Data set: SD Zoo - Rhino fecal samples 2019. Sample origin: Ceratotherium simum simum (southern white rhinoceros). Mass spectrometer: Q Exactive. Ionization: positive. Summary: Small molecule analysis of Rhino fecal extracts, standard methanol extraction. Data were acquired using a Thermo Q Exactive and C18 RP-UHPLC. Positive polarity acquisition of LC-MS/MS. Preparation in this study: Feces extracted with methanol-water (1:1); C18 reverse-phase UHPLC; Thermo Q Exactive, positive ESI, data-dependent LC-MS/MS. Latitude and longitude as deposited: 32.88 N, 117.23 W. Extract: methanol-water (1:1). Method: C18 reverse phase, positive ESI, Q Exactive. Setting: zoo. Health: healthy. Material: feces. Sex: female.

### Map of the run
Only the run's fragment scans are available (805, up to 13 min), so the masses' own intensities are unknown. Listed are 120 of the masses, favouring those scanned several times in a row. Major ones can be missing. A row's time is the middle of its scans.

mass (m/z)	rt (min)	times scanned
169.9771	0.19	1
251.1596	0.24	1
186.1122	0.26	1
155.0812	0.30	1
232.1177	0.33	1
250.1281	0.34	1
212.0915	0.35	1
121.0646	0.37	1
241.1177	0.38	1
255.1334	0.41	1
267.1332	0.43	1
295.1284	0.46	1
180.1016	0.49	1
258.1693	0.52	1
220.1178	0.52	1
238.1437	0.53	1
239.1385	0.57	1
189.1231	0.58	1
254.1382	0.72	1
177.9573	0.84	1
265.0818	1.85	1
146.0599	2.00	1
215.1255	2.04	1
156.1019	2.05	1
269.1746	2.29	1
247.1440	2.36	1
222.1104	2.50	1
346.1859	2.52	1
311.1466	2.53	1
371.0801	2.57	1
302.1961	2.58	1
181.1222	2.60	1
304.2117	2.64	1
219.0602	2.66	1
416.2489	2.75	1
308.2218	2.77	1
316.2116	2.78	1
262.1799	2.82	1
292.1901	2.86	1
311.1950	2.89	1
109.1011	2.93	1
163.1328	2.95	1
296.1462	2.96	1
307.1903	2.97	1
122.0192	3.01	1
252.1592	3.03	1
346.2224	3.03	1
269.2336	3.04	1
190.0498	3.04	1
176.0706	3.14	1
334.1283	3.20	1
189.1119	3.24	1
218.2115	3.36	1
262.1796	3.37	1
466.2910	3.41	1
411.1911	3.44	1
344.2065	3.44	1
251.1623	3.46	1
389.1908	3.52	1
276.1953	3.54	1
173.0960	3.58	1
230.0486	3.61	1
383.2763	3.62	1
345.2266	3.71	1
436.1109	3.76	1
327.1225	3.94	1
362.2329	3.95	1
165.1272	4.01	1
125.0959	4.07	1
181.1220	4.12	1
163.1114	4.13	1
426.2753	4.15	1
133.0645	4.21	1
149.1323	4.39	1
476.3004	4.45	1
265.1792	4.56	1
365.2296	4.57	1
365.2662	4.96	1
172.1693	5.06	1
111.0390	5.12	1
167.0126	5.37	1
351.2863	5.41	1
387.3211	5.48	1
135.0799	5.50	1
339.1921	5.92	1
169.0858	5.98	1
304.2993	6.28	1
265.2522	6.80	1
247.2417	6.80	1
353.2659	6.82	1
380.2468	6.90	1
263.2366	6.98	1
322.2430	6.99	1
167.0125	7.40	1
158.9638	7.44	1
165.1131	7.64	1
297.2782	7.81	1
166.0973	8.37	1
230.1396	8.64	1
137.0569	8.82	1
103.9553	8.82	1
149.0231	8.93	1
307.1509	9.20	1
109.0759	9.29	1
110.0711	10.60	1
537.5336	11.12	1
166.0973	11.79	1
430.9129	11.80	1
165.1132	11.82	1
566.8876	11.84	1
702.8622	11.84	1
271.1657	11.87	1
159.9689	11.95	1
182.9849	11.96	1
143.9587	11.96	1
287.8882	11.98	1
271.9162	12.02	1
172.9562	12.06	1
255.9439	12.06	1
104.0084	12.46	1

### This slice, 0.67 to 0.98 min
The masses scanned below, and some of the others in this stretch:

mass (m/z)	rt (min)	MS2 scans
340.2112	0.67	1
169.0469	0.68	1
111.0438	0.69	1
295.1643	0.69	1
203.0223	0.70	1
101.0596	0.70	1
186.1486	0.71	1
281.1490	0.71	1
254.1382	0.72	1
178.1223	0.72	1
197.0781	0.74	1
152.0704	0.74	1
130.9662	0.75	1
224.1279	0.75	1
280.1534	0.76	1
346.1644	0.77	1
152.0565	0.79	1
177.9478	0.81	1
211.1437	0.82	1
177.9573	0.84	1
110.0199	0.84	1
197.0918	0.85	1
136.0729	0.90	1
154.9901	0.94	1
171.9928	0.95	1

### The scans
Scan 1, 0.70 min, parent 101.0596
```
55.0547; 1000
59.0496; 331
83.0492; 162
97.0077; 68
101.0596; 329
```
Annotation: Composition C5H9O2+; not identified further. Likely class: Lactones.
Peak assignments: m/z 101.0596 C5H9O2+ (precursor); m/z 83.0492 C5H7O+ loss of H2O; m/z 59.0496 C3H7O+ loss of C2H2O; m/z 55.0547 C4H7+ loss of CH2O2

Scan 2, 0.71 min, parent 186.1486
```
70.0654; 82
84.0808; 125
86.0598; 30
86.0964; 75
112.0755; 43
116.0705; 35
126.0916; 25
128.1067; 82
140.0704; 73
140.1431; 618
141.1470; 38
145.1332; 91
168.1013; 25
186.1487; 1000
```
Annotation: C10H20NO2+; most likely C10H19NO2 as [M+H]+. No structure assigned. Likely class: Carboxylic acids and derivatives.
Peak assignments: m/z 186.1487 C10H20NO2+ (precursor); m/z 140.1431 C9H18N+ loss of CH2O2; m/z 128.1067 C7H14NO+ loss of C3H6O; m/z 126.0916 C7H12NO+ loss of C3H8O; m/z 116.0705 C5H10NO2+ loss of C5H10; m/z 112.0755 C6H10NO+ loss of C4H10O; m/z 86.0964 C5H12N+ loss of C5H8O2; m/z 86.0598 C4H8NO+ loss of C6H12O; m/z 84.0808 C5H10N+ loss of C5H10O2; m/z 70.0654 C4H8N+ loss of C6H12O2

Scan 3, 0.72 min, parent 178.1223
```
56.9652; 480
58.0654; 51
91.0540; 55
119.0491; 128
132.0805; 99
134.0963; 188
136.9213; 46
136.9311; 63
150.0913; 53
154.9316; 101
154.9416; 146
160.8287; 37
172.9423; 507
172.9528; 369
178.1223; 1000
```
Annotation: Tentative composition C11H16NO+. Some main peaks are unassigned, so the spectrum may be mixed.

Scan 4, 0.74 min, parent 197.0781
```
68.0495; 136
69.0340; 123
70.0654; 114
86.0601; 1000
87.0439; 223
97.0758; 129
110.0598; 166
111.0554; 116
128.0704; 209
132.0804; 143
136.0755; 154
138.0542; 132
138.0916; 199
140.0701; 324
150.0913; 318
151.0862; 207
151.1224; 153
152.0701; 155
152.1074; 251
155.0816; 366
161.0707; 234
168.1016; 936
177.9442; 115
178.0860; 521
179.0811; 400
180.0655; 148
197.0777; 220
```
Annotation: Low-mass fragments fit 155.0816 C7H11N2O2+, 152.0701 C8H10NO2+, 151.0862 C8H11N2O+, 140.0701 C7H10NO2+, 132.0804 C9H10N+, 128.0704 C6H10NO2+, 87.0439 C4H7O2+, 86.0601 C4H8NO+, 69.0340 C4H5O+, 68.0495 C4H6N+.

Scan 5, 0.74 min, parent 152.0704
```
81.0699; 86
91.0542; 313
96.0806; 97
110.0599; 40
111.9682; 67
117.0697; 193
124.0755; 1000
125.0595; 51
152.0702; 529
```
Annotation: Composition C8H10NO2+; not identified further.
Peak assignments: m/z 152.0702 C8H10NO2+ (precursor); m/z 125.0595 C7H9O2+ loss of HCN; m/z 124.0755 C7H10NO+ loss of CO; m/z 110.0599 C6H8NO+ loss of C2H2O; m/z 96.0806 C6H10N+ loss of C2O2; m/z 91.0542 C7H7+ loss of CH3NO2; m/z 81.0699 C6H9+ loss of C2HNO2

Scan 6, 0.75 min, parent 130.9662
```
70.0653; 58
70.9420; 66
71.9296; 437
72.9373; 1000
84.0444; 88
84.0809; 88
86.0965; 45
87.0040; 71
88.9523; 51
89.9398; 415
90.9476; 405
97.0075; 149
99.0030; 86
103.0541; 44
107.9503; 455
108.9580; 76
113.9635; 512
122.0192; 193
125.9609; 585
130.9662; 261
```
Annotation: Likely inorganic or metal-containing ion.

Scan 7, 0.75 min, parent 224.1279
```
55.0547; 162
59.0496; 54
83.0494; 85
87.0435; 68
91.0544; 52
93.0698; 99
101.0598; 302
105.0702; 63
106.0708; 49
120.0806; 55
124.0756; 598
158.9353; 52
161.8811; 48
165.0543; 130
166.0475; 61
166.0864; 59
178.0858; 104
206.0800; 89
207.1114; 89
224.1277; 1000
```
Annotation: Composition C12H18NO3+; not identified further.
Peak assignments: m/z 224.1277 C12H18NO3+ (precursor); m/z 178.0858 C10H12NO2+ loss of C2H6O; m/z 166.0864 C9H12NO2+ loss of C3H6O; m/z 165.0543 C9H9O3+ loss of C3H9N; m/z 124.0756 C7H10NO+ loss of C5H8O2; m/z 120.0806 C8H10N+ loss of C4H8O3; m/z 105.0702 C8H9+ loss of C4H9NO3; m/z 101.0598 C5H9O2+ loss of C7H9NO; m/z 93.0698 C7H9+ loss of C5H9NO3; m/z 91.0544 C7H7+ loss of C5H11NO3; m/z 87.0435 C4H7O2+ loss of C8H11NO; m/z 83.0494 C5H7O+ loss of C7H11NO2; m/z 59.0496 C3H7O+ loss of C9H11NO2; m/z 55.0547 C4H7+ loss of C8H11NO3

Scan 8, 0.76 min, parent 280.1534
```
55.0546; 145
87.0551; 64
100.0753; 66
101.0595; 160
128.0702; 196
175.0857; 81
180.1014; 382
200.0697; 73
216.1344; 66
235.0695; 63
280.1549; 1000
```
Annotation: Tentative composition C15H22NO4+.
Peak assignments: m/z 280.1549 C15H22NO4+ (precursor); m/z 200.0697 C12H10NO2+; m/z 180.1014 C10H14NO2+ loss of C5H8O2; m/z 128.0702 C6H10NO2+ loss of C9H12O2; m/z 101.0595 C5H9O2+ loss of C10H13NO2; m/z 100.0753 C5H10NO+ loss of C10H12O3; m/z 55.0546 C4H7+

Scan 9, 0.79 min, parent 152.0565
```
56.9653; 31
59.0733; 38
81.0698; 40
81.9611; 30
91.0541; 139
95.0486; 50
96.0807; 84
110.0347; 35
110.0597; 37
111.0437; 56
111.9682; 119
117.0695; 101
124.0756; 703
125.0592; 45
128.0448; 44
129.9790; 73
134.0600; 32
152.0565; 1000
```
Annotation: Composition C5H6N5O+; not identified further.

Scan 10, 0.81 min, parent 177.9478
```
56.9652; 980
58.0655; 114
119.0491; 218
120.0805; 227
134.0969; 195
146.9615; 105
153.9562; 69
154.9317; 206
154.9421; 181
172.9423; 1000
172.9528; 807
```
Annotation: Likely inorganic or metal-containing ion.

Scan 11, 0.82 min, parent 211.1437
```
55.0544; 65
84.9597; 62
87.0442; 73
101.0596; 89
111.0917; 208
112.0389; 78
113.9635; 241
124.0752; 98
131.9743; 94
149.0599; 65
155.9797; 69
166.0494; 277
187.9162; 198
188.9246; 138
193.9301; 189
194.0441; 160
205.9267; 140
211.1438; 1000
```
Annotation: Tentative composition C11H19N2O2+. Another ion of the same compound would help confirm this. Some main peaks are unassigned, so the spectrum may be mixed.

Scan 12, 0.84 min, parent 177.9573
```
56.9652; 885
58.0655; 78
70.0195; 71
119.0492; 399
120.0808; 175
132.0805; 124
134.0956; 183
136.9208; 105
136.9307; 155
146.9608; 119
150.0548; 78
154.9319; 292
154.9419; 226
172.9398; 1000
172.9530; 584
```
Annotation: Likely inorganic or metal-containing ion.

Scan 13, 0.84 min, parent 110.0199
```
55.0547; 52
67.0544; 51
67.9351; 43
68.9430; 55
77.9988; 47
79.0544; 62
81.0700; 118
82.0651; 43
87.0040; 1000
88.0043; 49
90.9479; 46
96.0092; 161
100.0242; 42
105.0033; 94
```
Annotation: Likely inorganic or metal-containing ion.

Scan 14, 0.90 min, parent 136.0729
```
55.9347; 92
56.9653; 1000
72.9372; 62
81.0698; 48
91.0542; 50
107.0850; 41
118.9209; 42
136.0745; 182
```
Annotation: Likely inorganic or metal-containing ion.

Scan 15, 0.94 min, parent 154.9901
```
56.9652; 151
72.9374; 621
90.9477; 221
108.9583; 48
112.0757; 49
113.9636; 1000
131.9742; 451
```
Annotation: Likely inorganic or metal-containing ion.

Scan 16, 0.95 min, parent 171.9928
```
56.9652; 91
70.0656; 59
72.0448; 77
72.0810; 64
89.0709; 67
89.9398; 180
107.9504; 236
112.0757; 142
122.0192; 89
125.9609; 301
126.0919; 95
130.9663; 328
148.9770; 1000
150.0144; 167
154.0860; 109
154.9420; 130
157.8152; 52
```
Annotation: Likely inorganic or metal-containing ion.

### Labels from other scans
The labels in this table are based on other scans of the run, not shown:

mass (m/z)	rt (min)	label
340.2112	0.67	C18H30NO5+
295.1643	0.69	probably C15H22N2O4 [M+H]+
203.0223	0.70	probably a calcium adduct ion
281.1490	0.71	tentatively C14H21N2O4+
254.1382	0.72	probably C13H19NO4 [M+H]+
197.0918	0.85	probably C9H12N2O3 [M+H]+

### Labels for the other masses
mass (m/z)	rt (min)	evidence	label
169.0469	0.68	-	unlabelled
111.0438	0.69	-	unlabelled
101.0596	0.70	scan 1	C5H9O2+
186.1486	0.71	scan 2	probably C10H19NO2 [M+H]+
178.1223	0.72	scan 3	tentatively C11H16NO+ (the spectrum may be mixed)
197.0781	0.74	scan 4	unlabelled
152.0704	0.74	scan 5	C8H10NO2+
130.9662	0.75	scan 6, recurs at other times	probably an inorganic or metal-containing ion (perhaps background, or a peak's tail)
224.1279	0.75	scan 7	C12H18NO3+
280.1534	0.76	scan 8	tentatively C15H22NO4+
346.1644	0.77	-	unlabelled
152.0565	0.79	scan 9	probably C5H6N5O+
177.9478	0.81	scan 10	probably an inorganic or metal-containing ion
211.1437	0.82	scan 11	tentatively C11H19N2O2+ (the spectrum may be mixed)
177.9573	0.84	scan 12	probably an inorganic or metal-containing ion
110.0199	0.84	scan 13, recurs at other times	probably an inorganic or metal-containing ion (perhaps background, or a peak's tail)
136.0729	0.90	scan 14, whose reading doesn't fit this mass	unlabelled
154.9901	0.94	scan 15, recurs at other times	probably an inorganic or metal-containing ion (perhaps background, or a peak's tail)
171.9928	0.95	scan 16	probably an inorganic or metal-containing ion